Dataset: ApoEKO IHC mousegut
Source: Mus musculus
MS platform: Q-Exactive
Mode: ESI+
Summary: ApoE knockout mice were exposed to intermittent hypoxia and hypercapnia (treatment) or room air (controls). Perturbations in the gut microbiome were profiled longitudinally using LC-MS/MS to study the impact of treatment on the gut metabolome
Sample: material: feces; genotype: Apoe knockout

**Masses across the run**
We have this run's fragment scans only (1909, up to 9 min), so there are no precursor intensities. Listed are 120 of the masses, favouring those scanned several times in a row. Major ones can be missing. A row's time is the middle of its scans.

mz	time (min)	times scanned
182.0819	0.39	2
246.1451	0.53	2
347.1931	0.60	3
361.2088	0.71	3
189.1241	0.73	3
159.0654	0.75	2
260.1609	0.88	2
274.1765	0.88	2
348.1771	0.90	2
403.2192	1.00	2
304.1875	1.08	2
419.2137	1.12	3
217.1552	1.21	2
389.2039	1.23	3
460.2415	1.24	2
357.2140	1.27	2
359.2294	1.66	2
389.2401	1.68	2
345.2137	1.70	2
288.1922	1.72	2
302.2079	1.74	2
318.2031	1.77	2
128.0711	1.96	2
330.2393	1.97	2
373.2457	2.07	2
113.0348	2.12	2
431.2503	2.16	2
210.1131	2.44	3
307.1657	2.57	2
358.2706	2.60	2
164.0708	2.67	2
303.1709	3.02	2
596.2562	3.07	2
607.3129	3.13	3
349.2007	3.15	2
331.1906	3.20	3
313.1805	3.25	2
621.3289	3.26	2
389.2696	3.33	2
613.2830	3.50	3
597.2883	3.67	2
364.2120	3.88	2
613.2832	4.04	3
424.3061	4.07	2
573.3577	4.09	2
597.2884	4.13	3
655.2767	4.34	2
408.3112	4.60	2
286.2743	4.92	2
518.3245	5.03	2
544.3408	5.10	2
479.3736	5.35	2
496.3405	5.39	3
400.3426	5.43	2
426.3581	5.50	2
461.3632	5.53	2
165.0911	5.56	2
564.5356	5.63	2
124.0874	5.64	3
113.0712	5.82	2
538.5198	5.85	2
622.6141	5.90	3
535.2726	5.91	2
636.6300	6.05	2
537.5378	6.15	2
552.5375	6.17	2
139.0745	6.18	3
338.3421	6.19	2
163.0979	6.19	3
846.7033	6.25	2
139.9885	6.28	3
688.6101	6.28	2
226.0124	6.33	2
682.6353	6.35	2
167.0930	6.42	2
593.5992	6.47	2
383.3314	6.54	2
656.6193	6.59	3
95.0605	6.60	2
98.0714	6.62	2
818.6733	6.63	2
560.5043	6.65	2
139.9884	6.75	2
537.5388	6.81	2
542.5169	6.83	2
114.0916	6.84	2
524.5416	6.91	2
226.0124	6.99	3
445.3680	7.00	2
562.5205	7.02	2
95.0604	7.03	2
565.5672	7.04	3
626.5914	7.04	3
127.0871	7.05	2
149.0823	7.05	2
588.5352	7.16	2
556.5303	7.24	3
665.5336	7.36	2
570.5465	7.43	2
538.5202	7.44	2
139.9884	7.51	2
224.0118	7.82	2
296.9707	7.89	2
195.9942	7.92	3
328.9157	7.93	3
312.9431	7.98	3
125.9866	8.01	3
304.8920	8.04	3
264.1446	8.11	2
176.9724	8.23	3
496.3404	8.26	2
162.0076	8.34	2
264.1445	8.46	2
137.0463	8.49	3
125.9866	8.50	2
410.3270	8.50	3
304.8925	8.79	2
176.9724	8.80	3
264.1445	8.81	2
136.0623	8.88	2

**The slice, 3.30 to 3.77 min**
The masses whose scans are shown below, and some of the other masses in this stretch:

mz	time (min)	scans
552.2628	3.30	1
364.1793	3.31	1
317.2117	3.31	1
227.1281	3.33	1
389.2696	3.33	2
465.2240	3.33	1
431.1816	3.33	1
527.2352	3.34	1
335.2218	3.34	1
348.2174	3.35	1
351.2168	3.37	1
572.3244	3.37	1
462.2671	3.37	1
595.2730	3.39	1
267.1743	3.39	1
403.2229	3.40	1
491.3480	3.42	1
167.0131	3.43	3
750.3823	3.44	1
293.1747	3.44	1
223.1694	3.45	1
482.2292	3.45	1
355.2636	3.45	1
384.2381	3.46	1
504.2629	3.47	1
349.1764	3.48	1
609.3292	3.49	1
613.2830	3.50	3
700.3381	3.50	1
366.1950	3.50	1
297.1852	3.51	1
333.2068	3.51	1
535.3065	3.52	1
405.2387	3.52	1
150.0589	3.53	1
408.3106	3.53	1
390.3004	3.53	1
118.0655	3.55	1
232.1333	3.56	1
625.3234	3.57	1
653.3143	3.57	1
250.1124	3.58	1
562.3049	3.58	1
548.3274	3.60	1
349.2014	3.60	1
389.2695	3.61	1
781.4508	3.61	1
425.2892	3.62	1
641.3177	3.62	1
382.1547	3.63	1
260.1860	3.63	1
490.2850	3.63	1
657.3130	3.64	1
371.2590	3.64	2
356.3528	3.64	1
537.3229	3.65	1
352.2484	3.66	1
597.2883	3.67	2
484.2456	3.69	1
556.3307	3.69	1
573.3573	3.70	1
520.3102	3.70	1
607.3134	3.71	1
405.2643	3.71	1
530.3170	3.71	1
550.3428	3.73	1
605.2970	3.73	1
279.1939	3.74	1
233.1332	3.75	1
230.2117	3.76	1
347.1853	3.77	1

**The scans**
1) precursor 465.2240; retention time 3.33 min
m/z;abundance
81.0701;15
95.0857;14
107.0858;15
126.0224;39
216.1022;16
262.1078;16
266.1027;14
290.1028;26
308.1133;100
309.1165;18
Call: By mass alone: 107.0858 C8H11+, 95.0857 C7H11+, 81.0701 C6H9+. No confident formula. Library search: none.

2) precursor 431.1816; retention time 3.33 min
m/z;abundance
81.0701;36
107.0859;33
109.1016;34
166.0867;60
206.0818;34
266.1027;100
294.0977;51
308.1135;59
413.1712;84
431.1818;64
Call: Formula C22H26N2O7 ([M+H]+), rings plus double bonds: 11. No structure assigned.
Peaks: 81.0701 = C6H9+ | 107.0859 = C8H11+ | 109.1016 = C8H13+ | 166.0867 = C9H12NO2+ | 206.0818 = C11H12NO3+ | 266.1027 = C13H16NO5+ | 294.0977 = C14H16NO6+ | 308.1135 = C15H18NO6+ | 413.1712 = C22H25N2O6+ loss of H2O | 431.1818 = C22H27N2O7+ precursor

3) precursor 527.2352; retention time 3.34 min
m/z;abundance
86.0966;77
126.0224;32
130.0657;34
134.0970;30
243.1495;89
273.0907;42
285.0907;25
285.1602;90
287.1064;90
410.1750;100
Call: By mass alone: 134.0970 C9H12N+, 130.0657 C9H8N+, 86.0966 C5H12N+. No confident formula. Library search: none.

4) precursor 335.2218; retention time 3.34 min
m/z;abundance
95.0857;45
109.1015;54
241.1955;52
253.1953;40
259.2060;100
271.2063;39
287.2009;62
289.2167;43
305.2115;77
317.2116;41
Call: Ion formula C20H31O4+; adduct and structure open.
Peaks: 95.0857 = C7H11+ | 109.1015 = C8H13+ | 241.1955 = C18H25+ loss of C2H6O4 | 253.1953 = C19H25+ | 259.2060 = C18H27O+ loss of C2H4O3 | 271.2063 = C19H27O+ loss of CH2O2 + H2O | 287.2009 = C19H27O2+ loss of CH4O2 | 289.2167 = C19H29O2+ loss of CH2O2 | 305.2115 = C19H29O3+ loss of CH2O | 317.2116 = C20H29O3+ loss of H2O

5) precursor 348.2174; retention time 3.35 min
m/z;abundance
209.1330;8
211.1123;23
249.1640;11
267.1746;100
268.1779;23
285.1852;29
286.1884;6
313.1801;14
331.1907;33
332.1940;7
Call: Likely formula C20H26O4 ([M+NH4]+, ion C20H30NO4+).
Possible structures for C20H26O4 [M+NH4]+ (probability): 12% 15-Hydroxy-7-oxodehydroabietic acid, CC(C)(O)c1ccc2c(c1)C(=O)CC1C(C)(C(=O)O)CCCC21C | 5% C=C1C(=O)C23CCC4C(C)(C(=O)O)CCCC4(C)C2=CCC1(O)C3 | 4% C=C1C(=O)C23CCC4C5(C)CCCC4(OC5=O)C2(C)CCC1(O)C3 | 79% other
Peaks: 249.1640 = C19H21+ | 267.1746 = C19H23O+ | 285.1852 = C19H25O2+ loss of CH5NO2 | 313.1801 = C20H25O3+ loss of H2O + NH3 | 331.1907 = C20H27O4+ loss of NH3

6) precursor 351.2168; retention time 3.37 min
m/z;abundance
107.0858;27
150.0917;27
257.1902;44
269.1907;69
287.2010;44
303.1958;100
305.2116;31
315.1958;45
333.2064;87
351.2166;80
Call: Ion formula C20H31O5+; adduct and structure open.
Peaks: 107.0858 = C8H11+ | 257.1902 = C18H25O+ loss of C2H6O4 | 269.1907 = C19H25O+ | 287.2010 = C19H27O2+ loss of CH2O2 + H2O | 303.1958 = C19H27O3+ loss of CH4O2 | 305.2116 = C19H29O3+ loss of CH2O2 | 315.1958 = C20H27O3+ loss of 2 H2O | 333.2064 = C20H29O4+ loss of H2O | 351.2166 = C20H31O5+ precursor

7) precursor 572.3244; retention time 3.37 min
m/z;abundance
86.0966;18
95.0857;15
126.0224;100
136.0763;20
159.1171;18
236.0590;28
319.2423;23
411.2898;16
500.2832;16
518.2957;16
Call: Likely formula C29H49NO8S ([M+H]+, ion C29H50NO8S+).
Peaks: 86.0966 = C5H12N+ | 95.0857 = C7H11+ | 126.0224 = C2H8NO3S+ | 136.0763 = C8H10NO+ | 159.1171 = C12H15+ | 236.0590 = C8H14NO5S+ | 411.2898 = C27H39O3+ | 500.2832 = C29H42NO4S+ | 518.2957 = C29H44NO5S+ loss of 3 H2O

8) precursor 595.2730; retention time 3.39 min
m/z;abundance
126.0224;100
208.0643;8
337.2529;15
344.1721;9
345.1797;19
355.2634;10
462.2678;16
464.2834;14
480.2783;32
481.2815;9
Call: Best ion formula, uncertain: C26H47N2O9S2+. Another ion of the same compound would help confirm this.
Peaks: 126.0224 = C2H8NO3S+ | 208.0643 = C7H14NO4S+ | 355.2634 = C24H35O2+

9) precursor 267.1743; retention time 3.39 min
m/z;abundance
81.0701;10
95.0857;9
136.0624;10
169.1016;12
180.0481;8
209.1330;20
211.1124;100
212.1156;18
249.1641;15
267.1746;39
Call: Ion formula C19H23O+; adduct and structure open.
Peaks: 81.0701 = C6H9+ | 95.0857 = C7H11+ | 169.1016 = C13H13+ loss of C6H10O | 209.1330 = C16H17+ loss of C3H6O | 211.1124 = C15H15O+ loss of C4H8 | 249.1641 = C19H21+ loss of H2O | 267.1746 = C19H23O+ precursor

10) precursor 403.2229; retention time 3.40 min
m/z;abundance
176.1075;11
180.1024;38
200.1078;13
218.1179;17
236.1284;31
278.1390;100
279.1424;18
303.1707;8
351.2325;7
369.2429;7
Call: Likely formula C22H30N2O5 ([M+H]+, ion C22H31N2O5+). Another ion of the same compound would help confirm this.
Peaks: 176.1075 = C11H14NO+ | 180.1024 = C10H14NO2+ | 200.1078 = C13H14NO+ | 218.1179 = C13H16NO2+ | 236.1284 = C13H18NO3+ | 278.1390 = C15H20NO4+ | 303.1707 = C17H23N2O3+

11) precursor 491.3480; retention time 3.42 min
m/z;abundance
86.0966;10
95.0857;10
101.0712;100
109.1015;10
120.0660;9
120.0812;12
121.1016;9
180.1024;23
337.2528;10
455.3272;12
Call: Best ion formula, uncertain: C28H47N2O5+.
Peaks: 86.0966 = C5H12N+ | 95.0857 = C7H11+ | 101.0712 = C4H9N2O+ | 109.1015 = C8H13+ | 120.0660 = C4H10NO3+ | 120.0812 = C8H10N+ | 121.1016 = C9H13+ | 180.1024 = C10H14NO2+ | 455.3272 = C28H43N2O3+ loss of 2 H2O

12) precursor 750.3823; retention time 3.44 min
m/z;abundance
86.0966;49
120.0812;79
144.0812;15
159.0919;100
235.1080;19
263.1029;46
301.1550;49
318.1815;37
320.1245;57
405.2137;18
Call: Likely formula C38H51N7O9 ([M+H]+, ion C38H52N7O9+). Likely class: Polypeptides.
Peaks: 86.0966 = C5H12N+ | 120.0812 = C8H10N+ | 144.0812 = C10H10N+ | 159.0919 = C10H11N2+ | 235.1080 = C12H15N2O3+ | 263.1029 = C13H15N2O4+ | 301.1550 = C17H21N2O3+ | 318.1815 = C17H24N3O3+ | 320.1245 = C15H18N3O5+

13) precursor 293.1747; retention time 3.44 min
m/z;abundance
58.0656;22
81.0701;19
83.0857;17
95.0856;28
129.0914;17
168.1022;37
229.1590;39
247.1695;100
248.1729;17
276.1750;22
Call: Losses from the precursor: CH2O2 to 247.1695, CH2O2 + H2O to 229.1590. By mass alone: 129.0914 C7H13O2+, 95.0856 C7H11+, 83.0857 C6H11+, 81.0701 C6H9+, 58.0656 C3H8N+. No confident formula. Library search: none.

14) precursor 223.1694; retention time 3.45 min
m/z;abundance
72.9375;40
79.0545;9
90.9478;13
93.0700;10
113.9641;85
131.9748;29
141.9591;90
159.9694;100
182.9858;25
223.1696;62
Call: Best ion formula, uncertain: C14H23O2+. A better scan would help confirm this. Much of the strong signal is not assigned to this ion.

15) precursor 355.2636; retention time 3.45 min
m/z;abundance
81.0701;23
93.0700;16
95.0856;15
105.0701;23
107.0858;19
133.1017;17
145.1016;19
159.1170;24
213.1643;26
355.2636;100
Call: Ion formula C24H35O2+; adduct and structure open.
Peaks: 81.0701 = C6H9+ | 93.0700 = C7H9+ | 95.0856 = C7H11+ | 105.0701 = C8H9+ | 107.0858 = C8H11+ | 133.1017 = C10H13+ | 145.1016 = C11H13+ | 159.1170 = C12H15+ | 213.1643 = C16H21+ | 355.2636 = C24H35O2+ precursor

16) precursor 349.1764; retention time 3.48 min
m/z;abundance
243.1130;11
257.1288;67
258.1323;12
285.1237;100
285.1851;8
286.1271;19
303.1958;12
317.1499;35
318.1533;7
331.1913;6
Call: Likely formula C18H24N2O5 ([M+H]+, ion C18H25N2O5+).
Peaks: 243.1130 = C14H15N2O2+ | 257.1288 = C15H17N2O2+ loss of C3H8O3 | 285.1237 = C16H17N2O3+ | 317.1499 = C17H21N2O4+ loss of CH4O

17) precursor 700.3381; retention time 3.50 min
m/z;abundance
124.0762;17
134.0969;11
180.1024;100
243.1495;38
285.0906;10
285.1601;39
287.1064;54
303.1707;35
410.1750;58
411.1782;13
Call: Likely formula C35H49N5O8S ([M+H]+, ion C35H50N5O8S+). Likely class: Tetrapyrroles and derivatives.
Possible structures for C35H49N5O8S [M+H]+ (probability): 6% CCC1=C(C)C(Cc2[nH]c(Cc3[nH]c(CC4NC(=O)C(C)=C4CC)c(C)c3CCC(=O)O)c(CCC(=O)NCCS(=O)(=O)O)c2C)NC1=O (in silico) | 5% CCC1=C(C)C(Cc2[nH]c(Cc3[nH]c(CC4NC(=O)C(C)=C4CC)c(C)c3CCC(=O)NCCS(=O)(=O)O)c(CCC(=O)O)c2C)NC1=O (in silico) | 89% other
Peaks: 124.0762 = C7H10NO+ | 134.0969 = C9H12N+ | 180.1024 = C10H14NO2+ | 243.1495 = C15H19N2O+ | 303.1707 = C17H23N2O3+ | 410.1750 = C19H28N3O5S+

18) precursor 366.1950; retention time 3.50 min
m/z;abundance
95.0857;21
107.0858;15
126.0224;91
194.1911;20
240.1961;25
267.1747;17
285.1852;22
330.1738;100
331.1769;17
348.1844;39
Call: Likely formula C16H31NO6S ([M+H]+, ion C16H32NO6S+).
Possible structures for C16H31NO6S [M+H]+ (probability): 18% O=C(O)CCCCCCCCCCCCC(=O)NCCS(=O)(=O)O (in silico) | 82% other
Peaks: 95.0857 = C7H11+ | 107.0858 = C8H11+ | 126.0224 = C2H8NO3S+ | 194.1911 = C13H24N+ | 240.1961 = C14H26NO2+ | 330.1738 = C16H28NO4S+ loss of 2 H2O | 348.1844 = C16H30NO5S+ loss of H2O

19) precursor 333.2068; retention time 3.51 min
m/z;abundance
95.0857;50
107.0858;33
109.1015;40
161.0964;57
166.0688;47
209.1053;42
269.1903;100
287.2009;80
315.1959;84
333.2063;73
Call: Ion formula C20H29O4+; adduct and structure open.
Peaks: 95.0857 = C7H11+ | 107.0858 = C8H11+ | 109.1015 = C8H13+ | 161.0964 = C11H13O+ | 269.1903 = C19H25O+ loss of CH2O2 + H2O | 287.2009 = C19H27O2+ loss of CH2O2 | 315.1959 = C20H27O3+ loss of H2O | 333.2063 = C20H29O4+ precursor

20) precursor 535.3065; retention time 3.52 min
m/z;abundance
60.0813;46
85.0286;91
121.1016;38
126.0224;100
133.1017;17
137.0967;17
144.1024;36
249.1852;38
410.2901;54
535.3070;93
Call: Likely formula C25H46N2O8S ([M+H]+, ion C25H47N2O8S+).
Possible structures for C25H46N2O8S [M+H]+ (probability): 18% C[N+](C)(C)CC(CC(=O)[O-])OC(=O)CCCCCCCC=CCCCCCC(=O)NCCS(=O)(=O)O (in silico) | 82% other
Peaks: 60.0813 = C3H10N+ | 85.0286 = C4H5O2+ | 121.1016 = C9H13+ | 126.0224 = C2H8NO3S+ | 133.1017 = C10H13+ | 137.0967 = C9H13O+ | 144.1024 = C7H14NO2+ | 249.1852 = C16H25O2+ | 410.2901 = C23H40NO5+ | 535.3070 = C25H47N2O8S+ precursor

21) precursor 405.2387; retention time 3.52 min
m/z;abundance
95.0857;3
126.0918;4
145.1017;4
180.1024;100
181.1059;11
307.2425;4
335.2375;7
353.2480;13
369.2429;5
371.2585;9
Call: Candidate ion formulas, none certain: C22H33N2O5+, score 0.09. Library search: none.

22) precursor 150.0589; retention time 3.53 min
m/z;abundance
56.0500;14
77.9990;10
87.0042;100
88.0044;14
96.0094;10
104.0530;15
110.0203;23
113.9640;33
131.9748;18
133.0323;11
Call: Ion formula C5H12NO2S+; adduct and structure open. Much of the strong signal is not assigned to this ion.

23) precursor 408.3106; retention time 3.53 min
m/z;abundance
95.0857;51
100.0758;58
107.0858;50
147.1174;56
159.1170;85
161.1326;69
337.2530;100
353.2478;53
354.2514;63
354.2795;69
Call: Likely formula C24H41NO4 ([M+H]+, ion C24H42NO4+).
Possible structures for C24H41NO4 [M+H]+ (probability): 13% CC(CCC(N)=O)C1CCC2C3C(O)C(O)C4CC(O)CCC4(C)C3CCC12C (in silico) | 4% CC(CCC(N)=O)C1CCC2C3C(O)CC4CC(O)CCC4(C)C3CC(O)C12C | 83% other
Peaks: 95.0857 = C7H11+ | 100.0758 = C5H10NO+ | 107.0858 = C8H11+ | 147.1174 = C11H15+ | 159.1170 = C12H15+ | 161.1326 = C12H17+ | 337.2530 = C24H33O+ | 354.2795 = C24H36NO+ loss of 3 H2O

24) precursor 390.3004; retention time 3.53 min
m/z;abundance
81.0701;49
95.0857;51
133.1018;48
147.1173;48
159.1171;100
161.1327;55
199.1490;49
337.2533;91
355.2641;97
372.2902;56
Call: Appears at about the same time as scan 23, and together they fit one molecule, C24H41NO4, as [M+H]+ there and [M+H-H2O]+ here. The ion is then C24H40NO3+.
Peaks: 81.0701 = C6H9+ | 95.0857 = C7H11+ | 133.1018 = C10H13+ | 147.1173 = C11H15+ | 159.1171 = C12H15+ | 161.1327 = C12H17+ | 199.1490 = C15H19+ | 337.2533 = C24H33O+ loss of 2 H2O + NH3 | 355.2641 = C24H35O2+ loss of H2O + NH3 | 372.2902 = C24H38NO2+ loss of H2O

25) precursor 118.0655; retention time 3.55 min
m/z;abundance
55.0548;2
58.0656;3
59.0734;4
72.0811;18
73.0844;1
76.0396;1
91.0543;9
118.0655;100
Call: Ion formula C8H8N+; adduct and structure open.

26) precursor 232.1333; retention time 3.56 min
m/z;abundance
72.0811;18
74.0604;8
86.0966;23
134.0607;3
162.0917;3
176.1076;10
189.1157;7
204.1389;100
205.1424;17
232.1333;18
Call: Ion formula C14H18NO2+; adduct and structure open.
Peaks: 72.0811 = C4H10N+ | 74.0604 = C3H8NO+ | 86.0966 = C5H12N+ | 176.1076 = C11H14NO+ loss of C3H4O | 204.1389 = C13H18NO+ loss of CO | 232.1333 = C14H18NO2+ precursor

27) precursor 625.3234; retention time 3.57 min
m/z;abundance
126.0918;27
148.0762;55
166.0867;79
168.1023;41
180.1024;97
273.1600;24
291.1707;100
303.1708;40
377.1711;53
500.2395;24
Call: Likely formula C33H44N4O8 ([M+H]+, ion C33H45N4O8+).
Peaks: 126.0918 = C7H12NO+ | 148.0762 = C9H10NO+ | 166.0867 = C9H12NO2+ | 168.1023 = C9H14NO2+ | 180.1024 = C10H14NO2+ | 273.1600 = C16H21N2O2+ | 291.1707 = C16H23N2O3+ | 303.1708 = C17H23N2O3+ | 377.1711 = C19H25N2O6+ | 500.2395 = C26H34N3O7+

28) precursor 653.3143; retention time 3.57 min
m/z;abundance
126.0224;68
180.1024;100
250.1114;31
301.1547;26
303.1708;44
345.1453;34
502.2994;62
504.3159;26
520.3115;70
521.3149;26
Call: No confident formula. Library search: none.

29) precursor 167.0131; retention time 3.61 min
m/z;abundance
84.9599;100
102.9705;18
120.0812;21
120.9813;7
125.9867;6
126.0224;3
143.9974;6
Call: Probably not a sample metabolite as such: calcium adduct ion, CaC5H7N2O2+.

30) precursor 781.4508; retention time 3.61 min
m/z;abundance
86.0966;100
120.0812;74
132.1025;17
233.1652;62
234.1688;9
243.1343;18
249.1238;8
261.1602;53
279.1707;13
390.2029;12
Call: Best ion formula, uncertain: C41H61N6O9+.
Possible structures for C41H60N6O9 [M+H]+ (probability): 12% CCC(C)C(NC(=O)C(N)CCC(=O)O)C(=O)NC(Cc1ccccc1)C(=O)NC(CC(C)C)C(=O)NC(Cc1ccccc1)C(=O)NC(CC(C)C)C(=O)O (in silico) | 88% other
Peaks: 86.0966 = C5H12N+ | 120.0812 = C8H10N+ | 132.1025 = C6H14NO2+ | 233.1652 = C14H21N2O+ | 243.1343 = C11H19N2O4+ | 249.1238 = C13H17N2O3+ | 261.1602 = C15H21N2O2+ | 279.1707 = C15H23N2O3+ | 390.2029 = C20H28N3O5+

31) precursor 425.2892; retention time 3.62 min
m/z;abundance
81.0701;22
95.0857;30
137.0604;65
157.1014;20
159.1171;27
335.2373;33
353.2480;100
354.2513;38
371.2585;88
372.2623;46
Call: Best ion formula, uncertain: C24H41O6+.
Peaks: 81.0701 = C6H9+ | 95.0857 = C7H11+ | 137.0604 = C8H9O2+ | 157.1014 = C12H13+ | 159.1171 = C12H15+ | 335.2373 = C24H31O+ | 353.2480 = C24H33O2+ | 371.2585 = C24H35O3+ loss of 3 H2O

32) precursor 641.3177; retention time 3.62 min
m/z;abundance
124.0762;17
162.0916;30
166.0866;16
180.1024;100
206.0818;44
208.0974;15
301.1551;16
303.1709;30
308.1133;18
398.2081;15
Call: By mass alone: 124.0762 C7H10NO+. No confident formula. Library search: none.

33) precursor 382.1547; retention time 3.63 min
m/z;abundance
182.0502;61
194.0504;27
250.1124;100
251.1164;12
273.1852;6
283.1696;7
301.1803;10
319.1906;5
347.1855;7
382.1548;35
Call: Likely CSc1nc(NCC=C(C)C)c2ncn(C3OC(CO)C(O)C3O)c2n1 (C16H23N5O4S, [M+H]+). Likely class: Purine nucleosides.
Possible structures for C16H23N5O4S [M+H]+ (probability): 72% CSc1nc(NCC=C(C)C)c2ncn(C3OC(CO)C(O)C3O)c2n1 | 28% other
Peaks: 182.0502 = C6H8N5S+ | 194.0504 = C7H8N5S+ | 250.1124 = C11H16N5S+ from *n1cnc2c(NCC=C(C)C)nc(SC)nc21 | 382.1548 = C16H24N5O4S+ precursor

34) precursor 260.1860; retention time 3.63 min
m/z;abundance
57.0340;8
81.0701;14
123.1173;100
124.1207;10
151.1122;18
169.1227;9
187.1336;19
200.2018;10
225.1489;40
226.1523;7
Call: Ion formula C13H26NO4+; adduct and structure open.
Peaks: 57.0340 = C3H5O+ | 81.0701 = C6H9+ | 123.1173 = C9H15+ | 151.1122 = C10H15O+ | 169.1227 = C10H17O2+ loss of C3H9NO2 | 187.1336 = C10H19O3+ loss of C3H7NO | 225.1489 = C13H21O3+ loss of H2O + NH3

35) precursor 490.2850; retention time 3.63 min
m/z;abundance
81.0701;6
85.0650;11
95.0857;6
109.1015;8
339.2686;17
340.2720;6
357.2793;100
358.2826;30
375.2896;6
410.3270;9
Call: Likely formula C24H40O7S ([M+NH4]+, ion C24H44NO7S+).

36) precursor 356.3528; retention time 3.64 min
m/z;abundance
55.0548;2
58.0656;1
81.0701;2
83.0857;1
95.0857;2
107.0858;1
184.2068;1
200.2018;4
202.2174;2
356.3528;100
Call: Best ion formula, uncertain: C22H46NO2+.
Peaks: 55.0548 = C4H7+ | 58.0656 = C3H8N+ | 81.0701 = C6H9+ | 83.0857 = C6H11+ | 95.0857 = C7H11+ | 107.0858 = C8H11+ | 184.2068 = C12H26N+ | 200.2018 = C12H26NO+ | 202.2174 = C12H28NO+ | 356.3528 = C22H46NO2+ precursor

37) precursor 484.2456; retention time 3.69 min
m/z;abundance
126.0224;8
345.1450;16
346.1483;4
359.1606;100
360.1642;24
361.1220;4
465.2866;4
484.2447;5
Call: Best ion formula, uncertain: C26H34N3O6+.
Peaks: 345.1450 = C18H21N2O5+ | 359.1606 = C19H23N2O5+ | 484.2447 = C26H34N3O6+ precursor

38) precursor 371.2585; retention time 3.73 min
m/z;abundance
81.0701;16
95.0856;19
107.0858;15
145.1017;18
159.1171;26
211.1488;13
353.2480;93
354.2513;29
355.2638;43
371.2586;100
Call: Likely formula C24H38O5 ([M+H-2H2O]+, ion C24H35O3+).
Possible structures for C24H38O5 [M+H-2H2O]+ (probability): 12% CC(CCC(=O)O)C1CCC2C3C(=CC(O)C12C)C1(C)CCC(O)CC1CC3O | 10% CC(CCC(=O)O)C1CCC2C3C(=O)C(O)C4CC(O)CCC4(C)C3CCC12C | 3% CC(CCC(=O)O)C1CCC2C3C(O)C=C4CC(O)CCC4(C)C3C(O)CC12C | 75% other
Peaks: 81.0701 = C6H9+ | 95.0856 = C7H11+ | 107.0858 = C8H11+ | 145.1017 = C11H13+ | 159.1171 = C12H15+ | 211.1488 = C16H19+ | 353.2480 = C24H33O2+ loss of H2O | 371.2586 = C24H35O3+ precursor

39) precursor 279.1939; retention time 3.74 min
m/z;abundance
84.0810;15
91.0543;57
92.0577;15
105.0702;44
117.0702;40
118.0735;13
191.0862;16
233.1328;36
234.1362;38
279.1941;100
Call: Ion formula C20H24N+; adduct and structure open. What was isolated is the M+1 isotope of that ion.

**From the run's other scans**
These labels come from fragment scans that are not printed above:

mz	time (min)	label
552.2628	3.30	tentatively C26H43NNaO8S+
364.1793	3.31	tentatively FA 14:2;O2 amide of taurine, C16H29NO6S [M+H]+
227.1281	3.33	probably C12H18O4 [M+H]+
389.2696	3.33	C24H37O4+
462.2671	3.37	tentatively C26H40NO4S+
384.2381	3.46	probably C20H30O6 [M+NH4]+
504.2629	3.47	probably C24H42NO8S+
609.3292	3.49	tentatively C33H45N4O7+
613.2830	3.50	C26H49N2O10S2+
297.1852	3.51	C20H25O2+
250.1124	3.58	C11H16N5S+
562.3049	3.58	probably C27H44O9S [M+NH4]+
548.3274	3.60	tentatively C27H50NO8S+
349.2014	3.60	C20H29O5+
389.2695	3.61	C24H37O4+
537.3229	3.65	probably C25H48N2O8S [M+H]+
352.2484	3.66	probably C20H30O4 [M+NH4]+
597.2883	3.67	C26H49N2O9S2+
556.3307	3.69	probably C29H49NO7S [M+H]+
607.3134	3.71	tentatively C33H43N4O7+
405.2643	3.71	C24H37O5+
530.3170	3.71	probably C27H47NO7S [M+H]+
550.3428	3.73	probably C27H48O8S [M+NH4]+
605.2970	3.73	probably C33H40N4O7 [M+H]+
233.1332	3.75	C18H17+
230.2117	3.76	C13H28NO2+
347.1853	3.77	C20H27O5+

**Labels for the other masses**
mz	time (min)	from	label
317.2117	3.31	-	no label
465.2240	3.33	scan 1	no label
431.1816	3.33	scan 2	probably C22H26N2O7 [M+H]+
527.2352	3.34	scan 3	no label
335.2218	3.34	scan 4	C20H31O4+
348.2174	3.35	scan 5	probably C20H26O4 [M+NH4]+
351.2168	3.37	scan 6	C20H31O5+
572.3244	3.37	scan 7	probably C29H49NO8S [M+H]+
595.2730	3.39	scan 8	tentatively C26H47N2O9S2+
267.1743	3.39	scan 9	C19H23O+
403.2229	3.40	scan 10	probably C22H30N2O5 [M+H]+
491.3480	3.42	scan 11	tentatively C28H47N2O5+
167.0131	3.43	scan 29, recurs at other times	probably a calcium adduct ion (perhaps background, or a peak's tail)
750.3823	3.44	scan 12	probably C38H51N7O9 [M+H]+
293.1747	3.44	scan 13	no label
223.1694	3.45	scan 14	tentatively C14H23O2+ (the spectrum may be mixed)
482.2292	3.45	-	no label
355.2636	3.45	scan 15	C24H35O2+
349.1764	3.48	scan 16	probably C18H24N2O5 [M+H]+
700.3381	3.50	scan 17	probably C35H49N5O8S [M+H]+
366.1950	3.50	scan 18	probably C16H31NO6S [M+H]+
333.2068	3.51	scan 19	C20H29O4+
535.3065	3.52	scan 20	probably C25H46N2O8S [M+H]+
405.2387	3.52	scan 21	no label
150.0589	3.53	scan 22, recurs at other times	probably C5H12NO2S+ (the spectrum may be mixed) (perhaps background, or a peak's tail)
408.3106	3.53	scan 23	probably C24H41NO4 [M+H]+
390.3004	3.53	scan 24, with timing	probably [M+H-H2O]+ of the molecule that gives 408.3106 (C24H41NO4)
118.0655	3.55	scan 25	probably C8H8N+
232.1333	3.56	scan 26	C14H18NO2+
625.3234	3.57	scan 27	probably C33H44N4O8 [M+H]+
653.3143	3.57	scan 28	no label
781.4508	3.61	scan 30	tentatively C41H61N6O9+
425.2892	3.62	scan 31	tentatively C24H41O6+
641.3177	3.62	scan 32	no label
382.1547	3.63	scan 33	likely CSc1nc(NCC=C(C)C)c2ncn(C3OC(CO)C(O)C3O)c2n1, C16H23N5O4S [M+H]+
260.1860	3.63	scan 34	C13H26NO4+
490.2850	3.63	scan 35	probably C24H40O7S [M+NH4]+
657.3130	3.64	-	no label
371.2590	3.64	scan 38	probably C24H38O5 [M+H-2H2O]+
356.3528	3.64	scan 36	tentatively C22H46NO2+
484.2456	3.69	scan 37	tentatively C26H34N3O6+
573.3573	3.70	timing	probably [M+NH4]+ of the molecule that gives 556.3307 (C29H49NO7S)
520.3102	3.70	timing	probably [M+H-2H2O]+ of the molecule that gives 556.3307 (C29H49NO7S)
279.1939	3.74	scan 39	perhaps an isotope peak of C20H24N+

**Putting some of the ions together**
- At 3.53 min, 2 masses probably come from one molecule, C24H41NO4: 408.3106 [M+H]+ and 390.3004 [M+H-H2O]+.
- At 3.69 min, 3 masses probably come from one molecule, C29H49NO7S: 556.3307 [M+H]+, 573.3573 [M+NH4]+ and 520.3102 [M+H-2H2O]+.